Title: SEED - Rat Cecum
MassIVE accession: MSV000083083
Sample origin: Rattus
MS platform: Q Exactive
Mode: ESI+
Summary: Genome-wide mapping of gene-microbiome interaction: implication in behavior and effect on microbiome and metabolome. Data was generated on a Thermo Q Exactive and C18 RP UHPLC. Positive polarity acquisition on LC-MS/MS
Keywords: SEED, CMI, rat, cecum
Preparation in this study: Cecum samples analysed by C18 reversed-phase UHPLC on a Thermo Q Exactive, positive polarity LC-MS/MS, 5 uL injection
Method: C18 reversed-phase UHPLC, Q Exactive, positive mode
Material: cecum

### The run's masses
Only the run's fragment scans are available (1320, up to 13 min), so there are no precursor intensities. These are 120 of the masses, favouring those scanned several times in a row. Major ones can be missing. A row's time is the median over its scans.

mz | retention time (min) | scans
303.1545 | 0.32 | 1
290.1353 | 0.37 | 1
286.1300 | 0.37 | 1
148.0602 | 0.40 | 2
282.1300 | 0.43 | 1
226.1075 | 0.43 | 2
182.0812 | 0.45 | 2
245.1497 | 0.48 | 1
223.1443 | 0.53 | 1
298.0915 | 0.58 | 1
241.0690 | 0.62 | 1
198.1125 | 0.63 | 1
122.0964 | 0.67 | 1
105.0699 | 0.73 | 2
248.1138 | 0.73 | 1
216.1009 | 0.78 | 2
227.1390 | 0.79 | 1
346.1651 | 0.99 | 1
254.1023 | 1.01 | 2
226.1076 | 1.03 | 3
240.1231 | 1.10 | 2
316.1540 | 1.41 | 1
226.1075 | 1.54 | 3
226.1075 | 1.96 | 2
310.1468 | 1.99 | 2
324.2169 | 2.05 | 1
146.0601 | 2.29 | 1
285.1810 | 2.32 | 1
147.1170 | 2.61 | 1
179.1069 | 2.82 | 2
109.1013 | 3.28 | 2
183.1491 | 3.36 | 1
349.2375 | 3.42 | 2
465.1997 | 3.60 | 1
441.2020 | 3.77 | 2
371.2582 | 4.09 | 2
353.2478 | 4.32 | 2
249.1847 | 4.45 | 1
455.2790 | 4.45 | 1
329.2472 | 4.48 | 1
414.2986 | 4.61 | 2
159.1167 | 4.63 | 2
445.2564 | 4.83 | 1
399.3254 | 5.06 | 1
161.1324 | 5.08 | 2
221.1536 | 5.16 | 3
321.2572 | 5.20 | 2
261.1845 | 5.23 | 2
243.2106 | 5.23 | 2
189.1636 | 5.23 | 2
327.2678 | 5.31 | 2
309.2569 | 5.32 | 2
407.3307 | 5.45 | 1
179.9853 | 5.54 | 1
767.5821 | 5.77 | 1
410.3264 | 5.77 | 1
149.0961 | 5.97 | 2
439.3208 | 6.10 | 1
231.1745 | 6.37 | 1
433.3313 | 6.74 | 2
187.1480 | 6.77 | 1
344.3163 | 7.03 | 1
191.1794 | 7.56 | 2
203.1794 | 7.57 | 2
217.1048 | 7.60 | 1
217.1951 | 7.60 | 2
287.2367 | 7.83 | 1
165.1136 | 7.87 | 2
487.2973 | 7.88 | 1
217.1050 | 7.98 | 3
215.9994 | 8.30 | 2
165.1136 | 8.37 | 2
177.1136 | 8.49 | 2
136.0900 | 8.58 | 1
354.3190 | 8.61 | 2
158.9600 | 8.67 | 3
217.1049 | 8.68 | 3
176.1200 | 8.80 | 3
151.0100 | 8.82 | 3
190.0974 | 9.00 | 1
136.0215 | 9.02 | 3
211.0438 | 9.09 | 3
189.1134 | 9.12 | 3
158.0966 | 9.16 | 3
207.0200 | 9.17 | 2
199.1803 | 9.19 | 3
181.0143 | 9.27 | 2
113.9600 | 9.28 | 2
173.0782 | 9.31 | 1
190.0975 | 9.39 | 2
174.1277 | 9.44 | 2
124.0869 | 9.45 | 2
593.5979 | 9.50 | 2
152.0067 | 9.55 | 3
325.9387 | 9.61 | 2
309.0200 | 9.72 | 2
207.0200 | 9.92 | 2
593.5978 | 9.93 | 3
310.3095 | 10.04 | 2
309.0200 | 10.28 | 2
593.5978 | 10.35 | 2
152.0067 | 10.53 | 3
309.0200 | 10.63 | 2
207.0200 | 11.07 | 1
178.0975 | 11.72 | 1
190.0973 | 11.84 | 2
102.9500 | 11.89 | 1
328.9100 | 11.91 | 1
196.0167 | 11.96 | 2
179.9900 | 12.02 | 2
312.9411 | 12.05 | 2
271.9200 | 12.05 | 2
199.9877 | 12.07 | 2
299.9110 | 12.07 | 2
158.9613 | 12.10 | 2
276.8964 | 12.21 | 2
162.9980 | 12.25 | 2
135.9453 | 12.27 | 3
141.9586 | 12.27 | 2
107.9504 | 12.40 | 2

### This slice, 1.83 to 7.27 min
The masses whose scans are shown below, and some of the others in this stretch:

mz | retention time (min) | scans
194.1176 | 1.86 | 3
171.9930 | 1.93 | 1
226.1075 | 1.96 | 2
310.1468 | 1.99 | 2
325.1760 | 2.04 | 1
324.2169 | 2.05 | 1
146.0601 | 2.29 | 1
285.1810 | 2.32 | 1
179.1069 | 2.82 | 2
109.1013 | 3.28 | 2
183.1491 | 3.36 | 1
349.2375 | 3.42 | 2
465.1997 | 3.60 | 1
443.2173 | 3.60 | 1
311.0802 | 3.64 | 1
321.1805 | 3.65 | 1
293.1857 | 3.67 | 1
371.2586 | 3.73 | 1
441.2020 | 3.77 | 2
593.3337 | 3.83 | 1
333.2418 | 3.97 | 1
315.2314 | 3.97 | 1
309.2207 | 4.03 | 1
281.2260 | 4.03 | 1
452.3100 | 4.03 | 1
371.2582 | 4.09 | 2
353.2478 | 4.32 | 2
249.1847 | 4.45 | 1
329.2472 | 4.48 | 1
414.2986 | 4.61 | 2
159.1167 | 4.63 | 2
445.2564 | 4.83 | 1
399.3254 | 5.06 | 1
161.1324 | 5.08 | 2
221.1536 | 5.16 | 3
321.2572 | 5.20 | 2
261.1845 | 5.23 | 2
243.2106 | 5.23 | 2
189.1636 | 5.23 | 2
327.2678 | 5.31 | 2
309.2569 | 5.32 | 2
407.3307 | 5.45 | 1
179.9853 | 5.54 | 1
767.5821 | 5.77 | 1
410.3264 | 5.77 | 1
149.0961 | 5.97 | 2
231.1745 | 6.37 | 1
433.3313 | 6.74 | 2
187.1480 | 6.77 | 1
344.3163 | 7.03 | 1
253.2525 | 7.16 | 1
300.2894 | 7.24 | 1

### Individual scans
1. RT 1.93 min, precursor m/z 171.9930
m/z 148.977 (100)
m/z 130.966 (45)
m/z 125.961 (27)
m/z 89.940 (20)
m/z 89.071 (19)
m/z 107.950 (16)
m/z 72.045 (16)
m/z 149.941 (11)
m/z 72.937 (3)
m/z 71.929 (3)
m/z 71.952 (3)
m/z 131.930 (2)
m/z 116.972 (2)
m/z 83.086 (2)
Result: Reads as inorganic or metal-containing ion. (p = 0.80)

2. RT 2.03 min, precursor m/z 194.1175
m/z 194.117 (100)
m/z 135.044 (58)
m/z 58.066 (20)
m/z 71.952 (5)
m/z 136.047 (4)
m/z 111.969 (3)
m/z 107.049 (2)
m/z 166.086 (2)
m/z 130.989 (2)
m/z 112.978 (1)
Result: [M]+ of C11H16NO2; best candidate, uncertain: (4-carboxyphenyl)methyl-trimethylazanium, C[N+](C)(C)Cc1ccc(C(=O)O)cc1. (p = 0.57).
Chance of each structure for C11H16NO2 [M]+: 57% (4-carboxyphenyl)methyl-trimethylazanium, C[N+](C)(C)Cc1ccc(C(=O)O)cc1; 6% (3-carboxyphenyl)methyl-trimethylazanium, C[N+](C)(C)Cc1cccc(C(=O)O)c1; 37% other
Peak formulas, by exact mass: m/z 58.066 C3H8N+; m/z 135.044 C8H7O2+ (C3H9N lost); m/z 194.117 precursor

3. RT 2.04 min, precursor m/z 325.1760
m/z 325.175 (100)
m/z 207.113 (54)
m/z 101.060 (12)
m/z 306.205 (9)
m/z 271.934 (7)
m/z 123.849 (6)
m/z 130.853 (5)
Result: C16H25N2O5+; most likely C16H24N2O5 as [M+H]+. No structure assigned. A better scan would help confirm this. (p = 0.76).
Peak formulas, by exact mass: m/z 101.060 C5H9O2+; m/z 207.113 C11H15N2O2+; m/z 325.175 precursor

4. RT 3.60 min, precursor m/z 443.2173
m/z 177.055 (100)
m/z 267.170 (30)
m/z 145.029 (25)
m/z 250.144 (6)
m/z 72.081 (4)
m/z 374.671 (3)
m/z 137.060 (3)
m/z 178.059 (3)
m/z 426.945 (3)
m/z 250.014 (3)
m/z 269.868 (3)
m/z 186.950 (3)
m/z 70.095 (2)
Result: Composition C24H31N2O6+; not identified further. (p = 0.95). Likely class: Cinnamic acids and derivatives.
Peak formulas, by exact mass: m/z 72.081 C4H10N+; m/z 145.029 C9H5O2+; m/z 177.055 C10H9O3+; m/z 250.144 C14H20NO3+; m/z 267.170 C14H23N2O3+

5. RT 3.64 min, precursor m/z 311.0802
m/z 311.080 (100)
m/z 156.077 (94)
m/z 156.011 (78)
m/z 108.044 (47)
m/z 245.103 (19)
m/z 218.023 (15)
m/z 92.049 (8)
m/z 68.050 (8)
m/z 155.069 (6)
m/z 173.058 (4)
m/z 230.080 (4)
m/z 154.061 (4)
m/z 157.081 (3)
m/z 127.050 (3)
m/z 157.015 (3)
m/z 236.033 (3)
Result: Putatively Sulfadimethoxine (C12H14N4O4S, [M+H]+): COc1cc(NS(=O)(=O)c2ccc(N)cc2)nc(OC)n1 Alternative with the same formula: Sulfadoxine (COc1ncnc(NS(=O)(=O)c2ccc(N)cc2)c1OC). Compound class: Benzenoids / Benzene and substituted derivatives.
Peak formulas, by exact mass: m/z 92.049 C6H6N+; m/z 108.044 C6H6NO+; m/z 127.050 C5H7N2O2+; m/z 154.061 C6H8N3O2+; m/z 156.011 C6H6NO2S+; m/z 156.077 C6H10N3O2+; m/z 218.023 C6H8N3O4S+ (C6H7N lost); m/z 245.103 C12H13N4O2+ (H2O2S lost); m/z 311.080 precursor

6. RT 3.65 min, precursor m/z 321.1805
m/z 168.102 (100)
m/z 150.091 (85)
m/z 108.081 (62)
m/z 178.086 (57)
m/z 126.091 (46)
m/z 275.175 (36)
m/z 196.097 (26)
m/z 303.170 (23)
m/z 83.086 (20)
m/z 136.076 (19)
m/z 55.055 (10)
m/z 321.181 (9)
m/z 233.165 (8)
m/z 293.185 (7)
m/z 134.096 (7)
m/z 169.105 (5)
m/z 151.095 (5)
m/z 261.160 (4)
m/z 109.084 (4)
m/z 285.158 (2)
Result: C17H25N2O4+; most likely C17H24N2O4 as [M+H]+. No structure assigned. (p = 0.92).
Peak formulas, by exact mass: m/z 55.055 C4H7+; m/z 83.086 C6H11+; m/z 108.081 C7H10N+; m/z 126.091 C7H12NO+; m/z 134.096 C9H12N+; m/z 136.076 C8H10NO+; m/z 150.091 C9H12NO+; m/z 168.102 C9H14NO2+; m/z 178.086 C10H12NO2+; m/z 196.097 C10H14NO3+; m/z 233.165 C14H21N2O+ (C3H4O3 lost); m/z 261.160 C15H21N2O2+ (C2H4O2 lost); m/z 275.175 C16H23N2O2+ (CH2O2 lost); m/z 293.185 C16H25N2O3+ (CO lost); m/z 303.170 C17H23N2O3+ (H2O lost); m/z 321.181 precursor

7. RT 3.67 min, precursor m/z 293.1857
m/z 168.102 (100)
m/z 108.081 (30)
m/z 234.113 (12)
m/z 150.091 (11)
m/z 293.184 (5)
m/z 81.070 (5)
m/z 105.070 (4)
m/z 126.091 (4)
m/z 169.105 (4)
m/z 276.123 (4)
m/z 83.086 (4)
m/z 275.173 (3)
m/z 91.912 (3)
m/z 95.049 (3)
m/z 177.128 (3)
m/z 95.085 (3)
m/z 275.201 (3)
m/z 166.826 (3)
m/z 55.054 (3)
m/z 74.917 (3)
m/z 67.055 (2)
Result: Composition C16H25N2O3+; not identified further. (p = 0.98).
Peak formulas, by exact mass: m/z 81.070 C6H9+; m/z 105.070 C8H9+; m/z 108.081 C7H10N+; m/z 126.091 C7H12NO+; m/z 150.091 C9H12NO+; m/z 168.102 C9H14NO2+; m/z 234.113 C13H16NO3+ (C3H9N lost); m/z 293.184 precursor

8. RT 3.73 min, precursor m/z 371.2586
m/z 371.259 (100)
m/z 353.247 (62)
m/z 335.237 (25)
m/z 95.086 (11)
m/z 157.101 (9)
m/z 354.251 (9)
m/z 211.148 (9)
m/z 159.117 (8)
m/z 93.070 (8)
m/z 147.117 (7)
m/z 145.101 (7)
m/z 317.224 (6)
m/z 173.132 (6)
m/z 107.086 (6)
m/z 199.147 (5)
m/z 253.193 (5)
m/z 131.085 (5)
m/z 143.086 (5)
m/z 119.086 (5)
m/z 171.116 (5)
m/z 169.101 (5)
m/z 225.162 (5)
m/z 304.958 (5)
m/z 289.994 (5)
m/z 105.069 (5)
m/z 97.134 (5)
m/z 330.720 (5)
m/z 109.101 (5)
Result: Composition C24H35O3+; not identified further. (p = 1.00). Likely class: Steroids and steroid derivatives.
Peak formulas, by exact mass: m/z 93.070 C7H9+; m/z 95.086 C7H11+; m/z 105.069 C8H9+; m/z 107.086 C8H11+; m/z 109.101 C8H13+; m/z 119.086 C9H11+; m/z 131.085 C10H11+; m/z 143.086 C11H11+; m/z 145.101 C11H13+; m/z 147.117 C11H15+; m/z 157.101 C12H13+; m/z 159.117 C12H15+; m/z 169.101 C13H13+; m/z 171.116 C13H15+; m/z 173.132 C13H17+; m/z 199.147 C15H19+; m/z 211.148 C16H19+; m/z 335.237 C24H31O+ (2 H2O lost); m/z 353.247 C24H33O2+ (H2O lost); m/z 371.259 precursor

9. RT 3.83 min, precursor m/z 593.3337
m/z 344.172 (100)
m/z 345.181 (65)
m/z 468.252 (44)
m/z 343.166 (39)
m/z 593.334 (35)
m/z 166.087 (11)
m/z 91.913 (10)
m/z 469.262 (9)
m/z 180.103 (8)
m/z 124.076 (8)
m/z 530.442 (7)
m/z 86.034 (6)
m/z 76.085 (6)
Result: C33H45N4O6+; most likely C33H44N4O6 as [M+H]+. No structure assigned. (p = 0.97). Likely class: Tetrapyrroles and derivatives.
Chance of each structure for C33H44N4O6 [M+H]+: 49% Urobilinogen, CCC1=C(C)C(Cc2[nH]c(Cc3[nH]c(CC4NC(=O)C(C)=C4CC)c(C)c3CCC(=O)O)c(CCC(=O)O)c2C)NC1=O; 4% CCC=C(C)C(CC1=NC(=Cc2[nH]c(CC3NC(=O)C(C)=C3CC)c(C)c2CCC(=O)O)C(CCC(=O)O)=C1C)NC=O; 47% other
Peak formulas, by exact mass: m/z 124.076 C7H10NO+; m/z 166.087 C9H12NO2+; m/z 180.103 C10H14NO2+; m/z 343.166 C19H23N2O4+; m/z 344.172 C19H24N2O4+•; m/z 345.181 C19H25N2O4+; m/z 468.252 C31H34NO3+; m/z 593.334 precursor

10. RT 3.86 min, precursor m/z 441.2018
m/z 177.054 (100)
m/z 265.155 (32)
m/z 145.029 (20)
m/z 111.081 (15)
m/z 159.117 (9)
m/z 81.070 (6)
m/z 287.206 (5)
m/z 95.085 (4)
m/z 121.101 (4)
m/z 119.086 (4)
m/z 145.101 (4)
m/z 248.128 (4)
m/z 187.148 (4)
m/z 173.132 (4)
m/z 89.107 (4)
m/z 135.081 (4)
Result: [M+H]+ of C24H28N2O6: Diferuloyl putrescine, COc1cc(C=CC(=O)NCCCCNC(=O)C=Cc2ccc(O)c(OC)c2)ccc1O, or an isomer much like it. (p = 0.91). Likely class: Cinnamic acids and derivatives.
Chance of each structure for C24H28N2O6 [M+H]+: 22% Diferuloyl putrescine, COc1cc(C=CC(=O)NCCCCNC(=O)C=Cc2ccc(O)c(OC)c2)ccc1O; 5% COc1cc(C=CC(=O)N(CCCCN)C(=O)C=Cc2ccc(O)c(OC)c2)ccc1O; 73% other
Peak formulas, by exact mass: m/z 81.070 C6H9+; m/z 95.085 C7H11+; m/z 111.081 C7H11O+; m/z 119.086 C9H11+; m/z 121.101 C9H13+; m/z 145.029 C9H5O2+; m/z 145.101 C11H13+; m/z 159.117 C12H15+; m/z 177.054 C10H9O3+; m/z 265.155 C14H21N2O3+

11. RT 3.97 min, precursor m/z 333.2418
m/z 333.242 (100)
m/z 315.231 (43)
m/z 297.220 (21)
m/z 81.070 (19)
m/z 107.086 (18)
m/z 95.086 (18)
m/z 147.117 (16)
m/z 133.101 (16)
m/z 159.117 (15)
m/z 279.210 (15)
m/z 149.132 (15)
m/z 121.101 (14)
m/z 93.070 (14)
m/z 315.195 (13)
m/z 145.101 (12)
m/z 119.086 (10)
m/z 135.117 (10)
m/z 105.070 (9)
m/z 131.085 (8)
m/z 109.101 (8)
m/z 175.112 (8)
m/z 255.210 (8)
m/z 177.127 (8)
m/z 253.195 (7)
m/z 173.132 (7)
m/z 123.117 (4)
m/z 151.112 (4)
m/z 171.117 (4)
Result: C21H33O3+; most likely C21H32O3 as [M+H]+. No structure assigned. (p = 0.88). Likely class: Steroids and steroid derivatives.
Peak formulas, by exact mass: m/z 81.070 C6H9+; m/z 93.070 C7H9+; m/z 95.086 C7H11+; m/z 105.070 C8H9+; m/z 107.086 C8H11+; m/z 109.101 C8H13+; m/z 119.086 C9H11+; m/z 121.101 C9H13+; m/z 123.117 C9H15+; m/z 131.085 C10H11+; m/z 133.101 C10H13+; m/z 135.117 C10H15+; m/z 145.101 C11H13+; m/z 147.117 C11H15+; m/z 149.132 C11H17+; m/z 151.112 C10H15O+; m/z 159.117 C12H15+; m/z 171.117 C13H15+; m/z 173.132 C13H17+; m/z 175.112 C12H15O+; m/z 177.127 C12H17O+; m/z 253.195 C19H25+; m/z 255.210 C19H27+ (C2H6O3 lost); m/z 279.210 C21H27+ (3 H2O lost); m/z 297.220 C21H29O+ (2 H2O lost); m/z 315.231 C21H31O2+ (H2O lost); m/z 333.242 precursor

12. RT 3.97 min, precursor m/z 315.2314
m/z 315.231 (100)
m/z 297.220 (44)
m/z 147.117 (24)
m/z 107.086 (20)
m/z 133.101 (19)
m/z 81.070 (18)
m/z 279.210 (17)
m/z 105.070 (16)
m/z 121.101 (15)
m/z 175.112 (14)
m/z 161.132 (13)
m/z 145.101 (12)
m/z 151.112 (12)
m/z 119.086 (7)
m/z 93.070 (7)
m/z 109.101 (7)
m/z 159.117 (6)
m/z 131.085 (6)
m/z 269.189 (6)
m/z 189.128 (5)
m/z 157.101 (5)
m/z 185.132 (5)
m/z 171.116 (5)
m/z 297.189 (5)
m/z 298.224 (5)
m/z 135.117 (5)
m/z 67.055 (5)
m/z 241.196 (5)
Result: Comes out with scan 11, and the two masses fit one molecule, C21H32O3, as [M+H]+ there and [M+H-H2O]+ here. That would make the ion C21H31O2+.
Peak formulas, by exact mass: m/z 67.055 C5H7+; m/z 81.070 C6H9+; m/z 93.070 C7H9+; m/z 105.070 C8H9+; m/z 107.086 C8H11+; m/z 109.101 C8H13+; m/z 119.086 C9H11+; m/z 121.101 C9H13+; m/z 131.085 C10H11+; m/z 133.101 C10H13+; m/z 135.117 C10H15+; m/z 145.101 C11H13+; m/z 147.117 C11H15+; m/z 151.112 C10H15O+; m/z 157.101 C12H13+; m/z 159.117 C12H15+; m/z 161.132 C12H17+; m/z 171.116 C13H15+; m/z 175.112 C12H15O+; m/z 185.132 C14H17+; m/z 189.128 C13H17O+; m/z 241.196 C18H25+ (C3H6O2 lost); m/z 269.189 C19H25O+ (C2H6O lost); m/z 279.210 C21H27+ (2 H2O lost); m/z 297.220 C21H29O+ (H2O lost); m/z 315.231 precursor

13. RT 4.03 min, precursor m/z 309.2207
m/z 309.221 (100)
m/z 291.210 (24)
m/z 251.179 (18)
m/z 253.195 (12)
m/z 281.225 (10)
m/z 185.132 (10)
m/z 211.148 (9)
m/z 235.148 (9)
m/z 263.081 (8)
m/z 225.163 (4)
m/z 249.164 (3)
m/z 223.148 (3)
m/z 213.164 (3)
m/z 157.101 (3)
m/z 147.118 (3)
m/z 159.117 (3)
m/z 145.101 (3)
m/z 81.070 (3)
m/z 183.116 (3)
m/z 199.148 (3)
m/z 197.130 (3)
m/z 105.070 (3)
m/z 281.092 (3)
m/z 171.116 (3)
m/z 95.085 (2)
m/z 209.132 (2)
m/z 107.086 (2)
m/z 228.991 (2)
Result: Composition C22H29O+; not identified further. (p = 0.97).
Peak formulas, by exact mass: m/z 81.070 C6H9+; m/z 95.085 C7H11+; m/z 105.070 C8H9+; m/z 107.086 C8H11+; m/z 145.101 C11H13+; m/z 157.101 C12H13+; m/z 159.117 C12H15+; m/z 171.116 C13H15+; m/z 183.116 C14H15+; m/z 185.132 C14H17+; m/z 199.148 C15H19+; m/z 209.132 C16H17+; m/z 211.148 C16H19+ (C6H10O lost); m/z 213.164 C16H21+ (C6H8O lost); m/z 223.148 C17H19+ (C5H10O lost); m/z 225.163 C17H21+ (C5H8O lost); m/z 235.148 C18H19+ (C4H10O lost); m/z 249.164 C19H21+ (C3H8O lost); m/z 251.179 C19H23+ (C3H6O lost); m/z 253.195 C19H25+ (C3H4O lost); m/z 281.225 C21H29+ (CO lost); m/z 291.210 C22H27+ (H2O lost); m/z 309.221 precursor

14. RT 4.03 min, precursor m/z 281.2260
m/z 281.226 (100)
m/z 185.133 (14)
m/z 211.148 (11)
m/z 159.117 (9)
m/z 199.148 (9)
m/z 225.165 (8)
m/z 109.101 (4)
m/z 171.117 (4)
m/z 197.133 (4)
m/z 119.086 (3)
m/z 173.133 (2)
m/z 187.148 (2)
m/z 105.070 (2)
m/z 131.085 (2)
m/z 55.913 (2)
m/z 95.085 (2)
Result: Composition C21H29+; not identified further. (p = 0.99).
Peak formulas, by exact mass: m/z 95.085 C7H11+; m/z 105.070 C8H9+; m/z 109.101 C8H13+; m/z 119.086 C9H11+; m/z 131.085 C10H11+; m/z 159.117 C12H15+; m/z 171.117 C13H15+; m/z 173.133 C13H17+; m/z 185.133 C14H17+ (C7H12 lost); m/z 187.148 C14H19+ (C7H10 lost); m/z 197.133 C15H17+ (C6H12 lost); m/z 199.148 C15H19+ (C6H10 lost); m/z 211.148 C16H19+ (C5H10 lost); m/z 225.165 C17H21+ (C4H8 lost); m/z 281.226 precursor

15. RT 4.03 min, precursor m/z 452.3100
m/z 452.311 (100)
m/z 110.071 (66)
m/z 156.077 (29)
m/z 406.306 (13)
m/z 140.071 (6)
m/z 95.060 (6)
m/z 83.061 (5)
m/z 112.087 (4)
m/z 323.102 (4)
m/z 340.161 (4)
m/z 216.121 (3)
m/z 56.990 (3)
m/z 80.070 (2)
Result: C24H42N3O5+; most likely C24H41N3O5 as [M+H]+. No structure assigned. (p = 0.92). Likely class: Carboxylic acids and derivatives.
Chance of each structure for C24H41N3O5 [M+H]+: 12% O=C(O)CCCCCCCCCCCCCCCCC(=O)NC(Cc1cnc[nH]1)C(=O)O (in silico); 4% O=C(CCCCCCCC1OC1CCCCCCCCO)NC(Cc1cnc[nH]1)C(=O)O (in silico); 84% other
Peak formulas, by exact mass: m/z 83.061 C4H7N2+; m/z 95.060 C5H7N2+; m/z 110.071 C5H8N3+; m/z 112.087 C5H10N3+; m/z 140.071 C7H10NO2+; m/z 156.077 C6H10N3O2+; m/z 406.306 C23H40N3O3+ (CH2O2 lost); m/z 452.311 precursor

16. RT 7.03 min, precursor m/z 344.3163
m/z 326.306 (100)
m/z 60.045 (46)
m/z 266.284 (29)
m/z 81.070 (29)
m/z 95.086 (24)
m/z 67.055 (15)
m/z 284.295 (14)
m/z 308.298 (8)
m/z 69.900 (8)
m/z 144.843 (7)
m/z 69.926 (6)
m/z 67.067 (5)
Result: Lipid Cer 20:0;O2 (C20H41NO3, [M+H]+); chains and positions are not fixed. (p = 0.90).
Peak formulas, by exact mass: m/z 60.045 C2H6NO+; m/z 67.055 C5H7+; m/z 81.070 C6H9+; m/z 95.086 C7H11+; m/z 266.284 C18H36N+ (C2H6O3 lost); m/z 284.295 C18H38NO+ (C2H4O2 lost); m/z 326.306 C20H40NO2+ (H2O lost)

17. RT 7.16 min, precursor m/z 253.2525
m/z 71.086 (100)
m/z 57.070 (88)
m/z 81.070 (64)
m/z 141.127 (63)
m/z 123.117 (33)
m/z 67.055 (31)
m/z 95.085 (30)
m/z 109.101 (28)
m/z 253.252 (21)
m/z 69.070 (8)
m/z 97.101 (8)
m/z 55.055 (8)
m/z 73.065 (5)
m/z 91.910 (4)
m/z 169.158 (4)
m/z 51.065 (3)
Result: Composition C17H33O+; not identified further. (p = 1.00).
Peak formulas, by exact mass: m/z 55.055 C4H7+; m/z 57.070 C4H9+; m/z 67.055 C5H7+; m/z 69.070 C5H9+; m/z 71.086 C5H11+; m/z 73.065 C4H9O+; m/z 81.070 C6H9+; m/z 95.085 C7H11+; m/z 97.101 C7H13+; m/z 109.101 C8H13+; m/z 123.117 C9H15+; m/z 141.127 C9H17O+; m/z 253.252 precursor

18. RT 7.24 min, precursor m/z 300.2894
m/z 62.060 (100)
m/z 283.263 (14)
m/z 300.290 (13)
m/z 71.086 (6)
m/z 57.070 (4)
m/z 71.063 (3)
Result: NAE 16:0, C18H37NO2, [M+H]+; N-acylethanolamine by its class-specific fragments.
Peak formulas, by exact mass: m/z 57.070 C4H9+; m/z 62.060 C2H8NO+; m/z 71.086 C5H11+; m/z 283.263 C18H35O2+ (NH3 lost); m/z 300.290 precursor

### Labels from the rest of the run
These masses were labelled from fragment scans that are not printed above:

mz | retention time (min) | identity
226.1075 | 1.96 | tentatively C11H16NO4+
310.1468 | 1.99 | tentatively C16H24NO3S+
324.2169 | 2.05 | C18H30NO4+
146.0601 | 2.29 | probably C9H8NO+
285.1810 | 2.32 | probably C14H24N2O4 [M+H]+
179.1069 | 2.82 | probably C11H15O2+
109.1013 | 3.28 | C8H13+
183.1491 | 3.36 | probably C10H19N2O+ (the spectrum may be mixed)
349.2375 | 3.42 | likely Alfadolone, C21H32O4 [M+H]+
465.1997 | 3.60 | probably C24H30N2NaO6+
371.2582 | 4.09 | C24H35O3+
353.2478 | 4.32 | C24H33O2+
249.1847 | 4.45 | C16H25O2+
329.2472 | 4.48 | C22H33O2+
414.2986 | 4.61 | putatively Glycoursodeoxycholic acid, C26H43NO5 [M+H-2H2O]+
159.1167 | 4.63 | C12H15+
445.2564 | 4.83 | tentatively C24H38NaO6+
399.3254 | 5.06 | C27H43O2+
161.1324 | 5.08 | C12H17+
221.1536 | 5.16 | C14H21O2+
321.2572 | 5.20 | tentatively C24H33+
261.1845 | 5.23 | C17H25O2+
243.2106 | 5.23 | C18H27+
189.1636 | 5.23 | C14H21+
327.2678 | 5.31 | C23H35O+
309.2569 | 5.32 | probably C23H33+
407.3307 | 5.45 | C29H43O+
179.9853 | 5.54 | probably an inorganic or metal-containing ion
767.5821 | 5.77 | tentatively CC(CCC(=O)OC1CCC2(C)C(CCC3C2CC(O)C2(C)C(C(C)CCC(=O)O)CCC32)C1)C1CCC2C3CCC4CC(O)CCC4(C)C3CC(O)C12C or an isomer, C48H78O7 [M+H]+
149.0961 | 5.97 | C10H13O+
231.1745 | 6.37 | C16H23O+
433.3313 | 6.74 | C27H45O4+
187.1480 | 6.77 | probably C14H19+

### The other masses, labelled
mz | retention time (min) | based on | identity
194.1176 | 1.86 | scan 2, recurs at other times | tentatively (4-carboxyphenyl)methyl-trimethylazanium, C11H16NO2 [M]+, usually a lab contaminant (perhaps background, or a peak's tail)
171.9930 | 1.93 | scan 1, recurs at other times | probably an inorganic or metal-containing ion (perhaps background, or a peak's tail)
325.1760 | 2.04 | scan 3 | probably C16H24N2O5 [M+H]+
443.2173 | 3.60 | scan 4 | C24H31N2O6+
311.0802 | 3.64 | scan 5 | putatively Sulfadimethoxine or an isomer, C12H14N4O4S [M+H]+, often an added standard
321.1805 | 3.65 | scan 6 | probably C17H24N2O4 [M+H]+
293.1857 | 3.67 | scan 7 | C16H25N2O3+
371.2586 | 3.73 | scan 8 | C24H35O3+
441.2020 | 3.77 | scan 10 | Diferuloyl putrescine or an isomer, C24H28N2O6 [M+H]+
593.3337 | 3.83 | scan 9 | probably C33H44N4O6 [M+H]+
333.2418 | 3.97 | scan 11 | probably C21H32O3 [M+H]+
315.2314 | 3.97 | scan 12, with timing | probably [M+H-H2O]+ of the molecule that gives 333.2418 (C21H32O3)
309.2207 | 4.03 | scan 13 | C22H29O+
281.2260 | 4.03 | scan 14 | C21H29+
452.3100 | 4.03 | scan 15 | probably C24H41N3O5 [M+H]+
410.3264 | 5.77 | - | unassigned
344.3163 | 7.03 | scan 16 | Cer 20:0;O2, C20H41NO3 [M+H]+
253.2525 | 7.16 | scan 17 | C17H33O+
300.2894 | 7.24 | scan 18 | NAE 16:0, C18H37NO2 [M+H]+

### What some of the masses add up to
- At 3.97 min, 2 masses probably come from one molecule, C21H32O3: 333.2418 [M+H]+ and 315.2314 [M+H-H2O]+.